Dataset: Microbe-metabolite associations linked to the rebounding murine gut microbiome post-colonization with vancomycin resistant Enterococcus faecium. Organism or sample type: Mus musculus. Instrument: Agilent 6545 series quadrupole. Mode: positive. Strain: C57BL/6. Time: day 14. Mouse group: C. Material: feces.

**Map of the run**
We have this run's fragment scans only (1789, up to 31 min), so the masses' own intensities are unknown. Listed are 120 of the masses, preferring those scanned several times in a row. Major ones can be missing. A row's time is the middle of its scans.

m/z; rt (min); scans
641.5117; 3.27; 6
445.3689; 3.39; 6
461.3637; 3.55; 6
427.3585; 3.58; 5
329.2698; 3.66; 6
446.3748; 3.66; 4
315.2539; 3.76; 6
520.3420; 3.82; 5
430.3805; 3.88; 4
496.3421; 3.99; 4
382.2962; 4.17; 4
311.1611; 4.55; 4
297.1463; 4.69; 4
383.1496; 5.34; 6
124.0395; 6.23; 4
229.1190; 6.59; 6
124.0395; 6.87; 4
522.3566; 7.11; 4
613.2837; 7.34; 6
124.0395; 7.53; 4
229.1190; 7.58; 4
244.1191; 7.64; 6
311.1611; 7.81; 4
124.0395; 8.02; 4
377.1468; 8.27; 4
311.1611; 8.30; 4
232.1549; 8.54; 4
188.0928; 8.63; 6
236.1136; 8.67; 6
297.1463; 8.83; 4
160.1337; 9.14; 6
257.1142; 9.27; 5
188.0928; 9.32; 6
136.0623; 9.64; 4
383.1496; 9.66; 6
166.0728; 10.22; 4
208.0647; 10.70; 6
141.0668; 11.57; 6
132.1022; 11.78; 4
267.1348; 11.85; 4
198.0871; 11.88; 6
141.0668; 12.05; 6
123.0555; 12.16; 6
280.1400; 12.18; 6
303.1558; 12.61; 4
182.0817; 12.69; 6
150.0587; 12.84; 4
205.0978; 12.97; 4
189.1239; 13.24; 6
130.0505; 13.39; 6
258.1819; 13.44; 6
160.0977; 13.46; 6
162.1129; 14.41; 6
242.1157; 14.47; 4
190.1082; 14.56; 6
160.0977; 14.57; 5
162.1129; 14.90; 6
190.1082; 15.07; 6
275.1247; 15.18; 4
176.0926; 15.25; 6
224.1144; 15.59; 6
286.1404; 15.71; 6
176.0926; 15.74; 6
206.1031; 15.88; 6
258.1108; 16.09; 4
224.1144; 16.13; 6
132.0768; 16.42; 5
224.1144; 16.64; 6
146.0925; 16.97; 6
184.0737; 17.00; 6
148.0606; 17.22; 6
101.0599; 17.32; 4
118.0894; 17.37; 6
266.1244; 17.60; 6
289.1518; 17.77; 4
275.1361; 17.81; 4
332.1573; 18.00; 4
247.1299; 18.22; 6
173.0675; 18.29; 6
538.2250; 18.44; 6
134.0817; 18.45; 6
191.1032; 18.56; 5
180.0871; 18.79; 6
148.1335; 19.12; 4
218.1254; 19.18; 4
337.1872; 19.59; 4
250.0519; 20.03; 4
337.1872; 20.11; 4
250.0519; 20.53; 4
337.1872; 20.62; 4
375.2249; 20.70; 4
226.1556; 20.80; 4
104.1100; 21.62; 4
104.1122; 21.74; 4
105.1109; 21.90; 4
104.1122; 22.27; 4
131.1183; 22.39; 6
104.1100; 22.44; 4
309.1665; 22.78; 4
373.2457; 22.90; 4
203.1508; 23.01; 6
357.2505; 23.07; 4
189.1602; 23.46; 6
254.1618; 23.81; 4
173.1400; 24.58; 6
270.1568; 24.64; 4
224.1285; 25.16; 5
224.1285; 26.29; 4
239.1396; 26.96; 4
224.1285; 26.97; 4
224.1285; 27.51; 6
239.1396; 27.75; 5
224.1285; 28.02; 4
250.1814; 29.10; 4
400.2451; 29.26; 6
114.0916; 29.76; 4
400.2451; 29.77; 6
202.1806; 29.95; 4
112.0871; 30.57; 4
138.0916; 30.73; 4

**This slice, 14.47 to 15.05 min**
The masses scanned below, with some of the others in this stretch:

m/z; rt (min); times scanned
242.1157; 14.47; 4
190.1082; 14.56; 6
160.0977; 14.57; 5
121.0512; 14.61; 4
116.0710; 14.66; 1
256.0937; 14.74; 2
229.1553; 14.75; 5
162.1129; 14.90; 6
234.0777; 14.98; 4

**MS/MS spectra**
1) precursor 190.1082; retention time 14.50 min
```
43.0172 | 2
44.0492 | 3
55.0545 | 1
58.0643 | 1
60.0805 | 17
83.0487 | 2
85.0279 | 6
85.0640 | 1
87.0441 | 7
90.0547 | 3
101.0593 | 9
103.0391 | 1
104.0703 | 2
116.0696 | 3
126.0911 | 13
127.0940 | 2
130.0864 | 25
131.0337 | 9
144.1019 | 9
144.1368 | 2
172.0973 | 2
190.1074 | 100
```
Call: Composition C8H16NO4+; not identified further. Estimated probability 1.00.
Peak assignments:
  190.1074: C8H16NO4+ precursor
  172.0973: C8H14NO3+ loss of H2O
  144.1019: C7H14NO2+ loss of CH2O2
  131.0337: C5H7O4+ loss of C3H9N
  130.0864: C6H12NO2+ loss of C2H4O2
  126.0911: C7H12NO+ loss of CH2O2 + H2O
  116.0696: C5H10NO2+ loss of C3H6O2
  104.0703: C4H10NO2+ loss of C4H6O2
  101.0593: C5H9O2+ loss of C3H7NO2
  90.0547: C3H8NO2+
  87.0441: C4H7O2+
  85.0279: C4H5O2+
  83.0487: C5H7O+
  60.0805: C3H10N+
  55.0545: C4H7+
  44.0492: C2H6N+
  43.0172: C2H3O+

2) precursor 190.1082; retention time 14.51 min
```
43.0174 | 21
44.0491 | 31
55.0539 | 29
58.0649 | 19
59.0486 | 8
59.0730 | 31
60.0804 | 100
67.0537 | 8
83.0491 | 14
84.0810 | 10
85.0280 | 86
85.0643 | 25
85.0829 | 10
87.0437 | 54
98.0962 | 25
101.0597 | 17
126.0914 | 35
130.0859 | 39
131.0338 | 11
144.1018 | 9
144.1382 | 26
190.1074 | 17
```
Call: Composition C8H16NO4+; not identified further. Estimated probability 0.99.
Peak assignments:
  190.1074: C8H16NO4+ precursor
  144.1018: C7H14NO2+ loss of CH2O2
  131.0338: C5H7O4+ loss of C3H9N
  130.0859: C6H12NO2+ loss of C2H4O2
  126.0914: C7H12NO+ loss of CH2O2 + H2O
  101.0597: C5H9O2+ loss of C3H7NO2
  98.0962: C6H12N+ loss of C2H4O4
  87.0437: C4H7O2+
  85.0643: C5H9O+
  85.0280: C4H5O2+
  84.0810: C5H10N+
  83.0491: C5H7O+
  67.0537: C5H7+
  60.0804: C3H10N+
  59.0486: C3H7O+
  58.0649: C3H8N+
  55.0539: C4H7+
  44.0491: C2H6N+
  43.0174: C2H3O+

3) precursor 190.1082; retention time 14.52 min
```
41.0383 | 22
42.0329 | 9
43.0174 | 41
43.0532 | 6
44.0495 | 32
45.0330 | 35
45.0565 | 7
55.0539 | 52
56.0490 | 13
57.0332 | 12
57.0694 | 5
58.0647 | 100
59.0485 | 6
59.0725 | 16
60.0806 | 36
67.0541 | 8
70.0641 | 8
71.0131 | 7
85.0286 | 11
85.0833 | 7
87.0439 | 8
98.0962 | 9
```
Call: Composition C8H16NO4+; not identified further. Estimated probability 0.99.
Peak assignments:
  98.0962: C6H12N+ loss of C2H4O4
  87.0439: C4H7O2+
  85.0286: C4H5O2+
  71.0131: C3H3O2+
  70.0641: C4H8N+
  67.0541: C5H7+
  60.0806: C3H10N+
  59.0485: C3H7O+
  58.0647: C3H8N+
  57.0694: C4H9+
  57.0332: C3H5O+
  56.0490: C3H6N+
  55.0539: C4H7+
  45.0330: C2H5O+
  44.0495: C2H6N+
  43.0532: C3H7+
  43.0174: C2H3O+
  42.0329: C2H4N+
  41.0383: C3H5+

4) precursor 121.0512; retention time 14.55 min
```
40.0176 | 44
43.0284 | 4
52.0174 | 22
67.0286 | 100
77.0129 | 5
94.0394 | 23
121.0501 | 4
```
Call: [M+H]+ of Purine (C5H4N4); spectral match. c1ncc2nc[nH]c2n1 A positional isomer or stereoisomer could give the same spectrum. (Imidazopyrimidines).
Peak assignments:
  121.0501: C5H5N4+ precursor
  94.0394: C4H4N3+ loss of HCN
  67.0286: C3H3N2+ loss of C2H2N2
  52.0174: C3H2N+ loss of C2H3N3
  40.0176: C2H2N+ loss of C3H3N3

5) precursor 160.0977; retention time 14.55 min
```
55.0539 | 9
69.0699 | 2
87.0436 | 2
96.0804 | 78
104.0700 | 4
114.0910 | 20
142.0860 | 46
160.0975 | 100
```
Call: Likely formula C7H13NO3 ([M+H]+, ion C7H14NO3+). Estimated probability 0.97. Class: Carboxylic acids and derivatives.
Ranked candidates for C7H13NO3 [M+H]+:
  5-hydroxy-6-methylpiperidine-2-carboxylic acid, CC1NC(C(=O)O)CCC1O: 0.06
  3-hydroxy-6-methylpiperidine-2-carboxylic acid, CC1CCC(O)C(C(=O)O)N1: 0.04
  7-hydroxyazepane-2-carboxylic acid, O=C(O)C1CCCCC(O)N1: 0.03
  none of these: 0.87
Peak assignments:
  160.0975: C7H14NO3+ precursor
  142.0860: C7H12NO2+ loss of H2O
  114.0910: C6H12NO+ loss of CH2O2
  104.0700: C4H10NO2+ loss of C3H4O
  96.0804: C6H10N+ loss of CH2O2 + H2O
  55.0539: C4H7+

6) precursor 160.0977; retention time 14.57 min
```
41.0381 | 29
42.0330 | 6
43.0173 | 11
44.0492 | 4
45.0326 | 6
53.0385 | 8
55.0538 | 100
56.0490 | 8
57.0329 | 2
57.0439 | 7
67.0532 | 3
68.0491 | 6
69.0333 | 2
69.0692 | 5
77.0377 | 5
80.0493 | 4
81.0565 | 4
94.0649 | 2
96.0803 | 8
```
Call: Composition C7H14NO3+; not identified further. Estimated probability 0.98.
Peak assignments:
  96.0803: C6H10N+ loss of CH2O2 + H2O
  77.0377: C6H5+
  69.0692: C5H9+ loss of C2H5NO3
  68.0491: C4H6N+ loss of C3H8O3
  56.0490: C3H6N+
  55.0538: C4H7+
  53.0385: C4H5+
  45.0326: C2H5O+
  44.0492: C2H6N+
  43.0173: C2H3O+
  42.0330: C2H4N+
  41.0381: C3H5+

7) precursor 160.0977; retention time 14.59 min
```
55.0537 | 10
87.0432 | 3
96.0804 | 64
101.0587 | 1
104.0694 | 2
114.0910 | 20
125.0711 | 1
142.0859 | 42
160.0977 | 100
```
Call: Likely formula C7H13NO3 ([M+H]+, ion C7H14NO3+). Estimated probability 0.97. Class: Carboxylic acids and derivatives.
Ranked candidates for C7H13NO3 [M+H]+:
  5-hydroxy-6-methylpiperidine-2-carboxylic acid, CC1NC(C(=O)O)CCC1O: 0.06
  3-hydroxy-6-methylpiperidine-2-carboxylic acid, CC1CCC(O)C(C(=O)O)N1: 0.04
  7-hydroxyazepane-2-carboxylic acid, O=C(O)C1CCCCC(O)N1: 0.03
  none of these: 0.87
Peak assignments:
  160.0977: C7H14NO3+ precursor
  142.0859: C7H12NO2+ loss of H2O
  114.0910: C6H12NO+ loss of CH2O2
  96.0804: C6H10N+ loss of CH2O2 + H2O
  87.0432: C4H7O2+ loss of C3H7NO
  55.0537: C4H7+

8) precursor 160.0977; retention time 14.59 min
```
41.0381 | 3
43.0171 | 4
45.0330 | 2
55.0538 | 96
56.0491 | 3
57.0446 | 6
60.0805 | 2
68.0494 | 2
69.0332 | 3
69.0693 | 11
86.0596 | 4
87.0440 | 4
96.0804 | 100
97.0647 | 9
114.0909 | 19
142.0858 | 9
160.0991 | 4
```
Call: Likely formula C7H13NO3 ([M+H]+, ion C7H14NO3+). Estimated probability 0.96. Class: Carboxylic acids and derivatives.
Ranked candidates for C7H13NO3 [M+H]+:
  5-hydroxy-6-methylpiperidine-2-carboxylic acid, CC1NC(C(=O)O)CCC1O: 0.06
  3-hydroxy-6-methylpiperidine-2-carboxylic acid, CC1CCC(O)C(C(=O)O)N1: 0.04
  7-hydroxyazepane-2-carboxylic acid, O=C(O)C1CCCCC(O)N1: 0.03
  none of these: 0.87
Peak assignments:
  142.0858: C7H12NO2+ loss of H2O
  114.0909: C6H12NO+ loss of CH2O2
  97.0647: C6H9O+ loss of CH5NO2
  96.0804: C6H10N+ loss of CH2O2 + H2O
  87.0440: C4H7O2+ loss of C3H7NO
  86.0596: C4H8NO+ loss of C3H6O2
  69.0693: C5H9+ loss of C2H5NO3
  55.0538: C4H7+

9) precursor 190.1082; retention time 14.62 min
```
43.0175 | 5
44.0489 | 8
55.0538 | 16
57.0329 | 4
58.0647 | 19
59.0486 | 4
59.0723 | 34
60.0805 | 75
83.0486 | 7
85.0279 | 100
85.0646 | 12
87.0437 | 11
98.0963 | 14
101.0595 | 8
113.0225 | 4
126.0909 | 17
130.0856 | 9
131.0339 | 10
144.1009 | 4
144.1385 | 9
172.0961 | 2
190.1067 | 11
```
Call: Composition C8H16NO4+; not identified further. Estimated probability 1.00.
Peak assignments:
  190.1067: C8H16NO4+ precursor
  131.0339: C5H7O4+ loss of C3H9N
  130.0856: C6H12NO2+ loss of C2H4O2
  126.0909: C7H12NO+ loss of CH2O2 + H2O
  101.0595: C5H9O2+ loss of C3H7NO2
  98.0963: C6H12N+ loss of C2H4O4
  87.0437: C4H7O2+
  85.0646: C5H9O+
  85.0279: C4H5O2+
  83.0486: C5H7O+
  60.0805: C3H10N+
  58.0647: C3H8N+
  57.0329: C3H5O+
  55.0538: C4H7+
  44.0489: C2H6N+
  43.0175: C2H3O+

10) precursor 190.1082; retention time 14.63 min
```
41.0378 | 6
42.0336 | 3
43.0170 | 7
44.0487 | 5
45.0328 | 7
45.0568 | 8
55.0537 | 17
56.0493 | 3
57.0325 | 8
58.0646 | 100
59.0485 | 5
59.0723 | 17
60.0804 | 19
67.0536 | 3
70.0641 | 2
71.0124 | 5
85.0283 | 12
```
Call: Composition C8H16NO4+; not identified further. Estimated probability 0.99.
Peak assignments:
  85.0283: C4H5O2+
  71.0124: C3H3O2+
  60.0804: C3H10N+
  59.0485: C3H7O+
  58.0646: C3H8N+
  57.0325: C3H5O+
  55.0537: C4H7+
  45.0328: C2H5O+
  44.0487: C2H6N+
  43.0170: C2H3O+
  41.0378: C3H5+

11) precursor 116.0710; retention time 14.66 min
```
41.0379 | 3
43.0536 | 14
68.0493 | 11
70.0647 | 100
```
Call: Neutral formula C5H9NO2 ([M+H]+); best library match Proline, SMILES O=C(O)C1CCCN1. Belongs to Carboxylic acids and derivatives.
Peak assignments:
  70.0647: C4H8N+ pyrrolinium (proline/pyrrolidine immonium)
  68.0493: C4H6N+ loss of CH4O2
  43.0536: C3H7+ loss of C2H3NO2
  41.0379: C3H5+ loss of C2H5NO2

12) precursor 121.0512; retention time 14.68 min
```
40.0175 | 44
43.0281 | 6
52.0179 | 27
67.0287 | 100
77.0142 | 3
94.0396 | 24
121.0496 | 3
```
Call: Putatively Purine (C5H4N4, [M+H]+): c12cncnc1[nH]cn2. Class: Imidazopyrimidines.
Peak assignments:
  121.0496: C5H5N4+ precursor
  94.0396: C4H4N3+ loss of HCN
  67.0287: C3H3N2+ loss of C2H2N2
  52.0179: C3H2N+ loss of C2H3N3
  40.0175: C2H2N+ loss of C3H3N3

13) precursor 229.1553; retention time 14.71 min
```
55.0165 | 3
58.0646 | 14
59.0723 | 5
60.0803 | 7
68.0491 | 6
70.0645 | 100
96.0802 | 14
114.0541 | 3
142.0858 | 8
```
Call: Composition C11H21N2O3+; not identified further. Estimated probability 0.99. Class: Carboxylic acids and derivatives.
Peak assignments:
  142.0858: C7H12NO2+ loss of C4H9NO
  96.0802: C6H10N+
  70.0645: C4H8N+
  68.0491: C4H6N+
  60.0803: C3H10N+
  58.0646: C3H8N+

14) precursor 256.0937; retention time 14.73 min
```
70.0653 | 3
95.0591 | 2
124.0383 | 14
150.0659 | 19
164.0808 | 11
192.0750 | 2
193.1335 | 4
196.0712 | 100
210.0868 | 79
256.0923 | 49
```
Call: C10H14N3O5+ fits the precursor's mass; [M+H]+ of C10H13N3O5. Structure not assigned.
Peak assignments:
  256.0923: C10H14N3O5+ precursor
  210.0868: C9H12N3O3+ loss of CH2O2
  196.0712: C8H10N3O3+ loss of C2H4O2
  164.0808: C8H10N3O+ loss of C2H4O4
  150.0659: C7H8N3O+
  124.0383: C6H6NO2+

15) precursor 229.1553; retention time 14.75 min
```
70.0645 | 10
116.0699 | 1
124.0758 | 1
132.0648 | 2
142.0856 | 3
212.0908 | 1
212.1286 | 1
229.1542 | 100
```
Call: Composition C11H21N2O3+; not identified further. Estimated probability 0.99.
Peak assignments:
  229.1542: C11H21N2O3+ precursor
  212.1286: C11H18NO3+ loss of NH3
  142.0856: C7H12NO2+ loss of C4H9NO
  132.0648: C5H10NO3+ loss of C6H11N
  124.0758: C7H10NO+
  116.0699: C5H10NO2+
  70.0645: C4H8N+

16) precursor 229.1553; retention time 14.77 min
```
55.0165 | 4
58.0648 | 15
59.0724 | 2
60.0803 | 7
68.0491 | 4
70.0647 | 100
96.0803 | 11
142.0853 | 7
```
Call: Composition C11H21N2O3+; not identified further. Estimated probability 0.99. Class: Carboxylic acids and derivatives.
Peak assignments:
  142.0853: C7H12NO2+ loss of C4H9NO
  96.0803: C6H10N+
  70.0647: C4H8N+
  68.0491: C4H6N+
  60.0803: C3H10N+
  58.0648: C3H8N+

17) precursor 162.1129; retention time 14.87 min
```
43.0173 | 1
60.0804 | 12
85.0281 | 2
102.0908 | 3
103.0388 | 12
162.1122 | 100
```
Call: Composition C7H16NO3+; not identified further. Estimated probability 1.00. Class: Organonitrogen compounds.
Peak assignments:
  162.1122: C7H16NO3+ precursor
  103.0388: C4H7O3+ loss of C3H9N
  102.0908: C5H12NO+ loss of C2H4O2
  85.0281: C4H5O2+
  60.0804: C3H10N+
  43.0173: C2H3O+

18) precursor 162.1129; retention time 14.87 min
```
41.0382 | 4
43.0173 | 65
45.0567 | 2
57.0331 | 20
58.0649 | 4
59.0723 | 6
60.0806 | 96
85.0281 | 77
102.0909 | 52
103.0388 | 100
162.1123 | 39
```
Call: Composition C7H16NO3+; not identified further. Estimated probability 1.00. Class: Organonitrogen compounds.
Peak assignments:
  162.1123: C7H16NO3+ precursor
  103.0388: C4H7O3+ loss of C3H9N
  102.0909: C5H12NO+ loss of C2H4O2
  85.0281: C4H5O2+
  60.0806: C3H10N+
  57.0331: C3H5O+
  43.0173: C2H3O+

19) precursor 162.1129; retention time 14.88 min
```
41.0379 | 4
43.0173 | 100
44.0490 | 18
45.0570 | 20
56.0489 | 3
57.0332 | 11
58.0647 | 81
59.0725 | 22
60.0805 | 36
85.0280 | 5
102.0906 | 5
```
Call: Composition C7H16NO3+; not identified further. Estimated probability 1.00. Class: Organonitrogen compounds.
Peak assignments:
  102.0906: C5H12NO+ loss of C2H4O2
  85.0280: C4H5O2+
  60.0805: C3H10N+
  58.0647: C3H8N+
  57.0332: C3H5O+
  44.0490: C2H6N+
  43.0173: C2H3O+

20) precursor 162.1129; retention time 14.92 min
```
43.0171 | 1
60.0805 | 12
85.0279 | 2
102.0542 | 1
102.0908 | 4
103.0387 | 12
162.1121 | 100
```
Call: Composition C7H16NO3+; not identified further. Estimated probability 1.00. Class: Organonitrogen compounds.
Peak assignments:
  162.1121: C7H16NO3+ precursor
  103.0387: C4H7O3+ loss of C3H9N
  102.0908: C5H12NO+ loss of C2H4O2
  102.0542: C4H8NO2+ loss of C3H8O
  85.0279: C4H5O2+
  60.0805: C3H10N+
  43.0171: C2H3O+

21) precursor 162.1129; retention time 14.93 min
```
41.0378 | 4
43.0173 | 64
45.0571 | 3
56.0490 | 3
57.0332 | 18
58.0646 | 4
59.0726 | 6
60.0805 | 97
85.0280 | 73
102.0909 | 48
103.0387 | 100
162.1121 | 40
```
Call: Composition C7H16NO3+; not identified further. Estimated probability 1.00. Class: Organonitrogen compounds.
Peak assignments:
  162.1121: C7H16NO3+ precursor
  103.0387: C4H7O3+ loss of C3H9N
  102.0909: C5H12NO+ loss of C2H4O2
  85.0280: C4H5O2+
  60.0805: C3H10N+
  58.0646: C3H8N+
  57.0332: C3H5O+
  43.0173: C2H3O+
  41.0378: C3H5+

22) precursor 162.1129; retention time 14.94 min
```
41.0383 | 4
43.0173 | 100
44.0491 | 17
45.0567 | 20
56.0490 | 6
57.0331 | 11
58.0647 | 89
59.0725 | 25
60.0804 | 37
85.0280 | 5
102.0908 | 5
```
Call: Composition C7H16NO3+; not identified further. Estimated probability 1.00. Class: Organonitrogen compounds.
Peak assignments:
  102.0908: C5H12NO+ loss of C2H4O2
  85.0280: C4H5O2+
  60.0804: C3H10N+
  58.0647: C3H8N+
  57.0331: C3H5O+
  56.0490: C3H6N+
  44.0491: C2H6N+
  43.0173: C2H3O+
  41.0383: C3H5+

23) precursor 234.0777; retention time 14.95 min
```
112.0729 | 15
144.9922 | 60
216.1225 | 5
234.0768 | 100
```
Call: Likely formula C7H17NO4S ([M+Na]+, ion C7H17NNaO4S+). Estimated probability 0.98. Class: Organic sulfonic acids and derivatives.
Ranked candidates for C7H17NO4S [M+Na]+:
  C[N+](C)(CCO)CCCS(=O)(=O)[O-]: 0.54
  none of these: 0.46
Peak assignments:
  234.0768: C7H17NNaO4S+ precursor
  144.9922: C3H6NaO3S+ loss of C4H11NO
  112.0729: C4H11NNaO+

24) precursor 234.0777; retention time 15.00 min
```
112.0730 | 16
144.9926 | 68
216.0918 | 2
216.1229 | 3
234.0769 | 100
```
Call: Likely formula C7H17NO4S ([M+Na]+, ion C7H17NNaO4S+). Estimated probability 0.99. Class: Organic sulfonic acids and derivatives.
Ranked candidates for C7H17NO4S [M+Na]+:
  C[N+](C)(CCO)CCCS(=O)(=O)[O-]: 0.54
  none of these: 0.46
Peak assignments:
  234.0769: C7H17NNaO4S+ precursor
  144.9926: C3H6NaO3S+ loss of C4H11NO
  112.0730: C4H11NNaO+

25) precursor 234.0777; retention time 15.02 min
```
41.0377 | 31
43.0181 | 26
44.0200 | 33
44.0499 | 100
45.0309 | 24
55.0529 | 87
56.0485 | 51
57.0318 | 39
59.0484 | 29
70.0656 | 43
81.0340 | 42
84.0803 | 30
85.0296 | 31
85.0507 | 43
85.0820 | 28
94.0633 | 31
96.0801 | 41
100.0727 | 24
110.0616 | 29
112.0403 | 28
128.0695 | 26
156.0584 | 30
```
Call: Composition C7H17NNaO4S+; not identified further. This ion alone may not settle the call. Estimated probability 0.96.
Peak assignments:
  128.0695: C6H10NO2+
  96.0801: C6H10N+
  94.0633: C4H9NNa+
  84.0803: C5H10N+
  81.0340: C5H5O+
  70.0656: C4H8N+
  59.0484: C3H7O+
  56.0485: C3H6N+
  44.0499: C2H6N+
  43.0181: C2H3O+
  41.0377: C3H5+

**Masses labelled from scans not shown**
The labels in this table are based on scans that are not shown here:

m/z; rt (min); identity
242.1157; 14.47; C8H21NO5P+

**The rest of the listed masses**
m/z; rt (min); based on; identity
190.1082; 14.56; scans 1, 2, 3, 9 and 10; C8H16NO4+
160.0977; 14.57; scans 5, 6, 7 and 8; probably C7H13NO3 [M+H]+
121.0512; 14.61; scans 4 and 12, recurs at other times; putatively Purine, C5H4N4 [M+H]+ (perhaps background, or a peak's tail)
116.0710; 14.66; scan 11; putatively Proline, C5H9NO2 [M+H]+
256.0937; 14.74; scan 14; probably C10H13N3O5 [M+H]+
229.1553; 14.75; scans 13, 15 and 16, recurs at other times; C11H21N2O3+ (perhaps background, or a peak's tail)
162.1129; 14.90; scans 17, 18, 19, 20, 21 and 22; C7H16NO3+
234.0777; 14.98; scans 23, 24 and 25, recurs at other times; probably C7H17NO4S [M+Na]+ (perhaps background, or a peak's tail)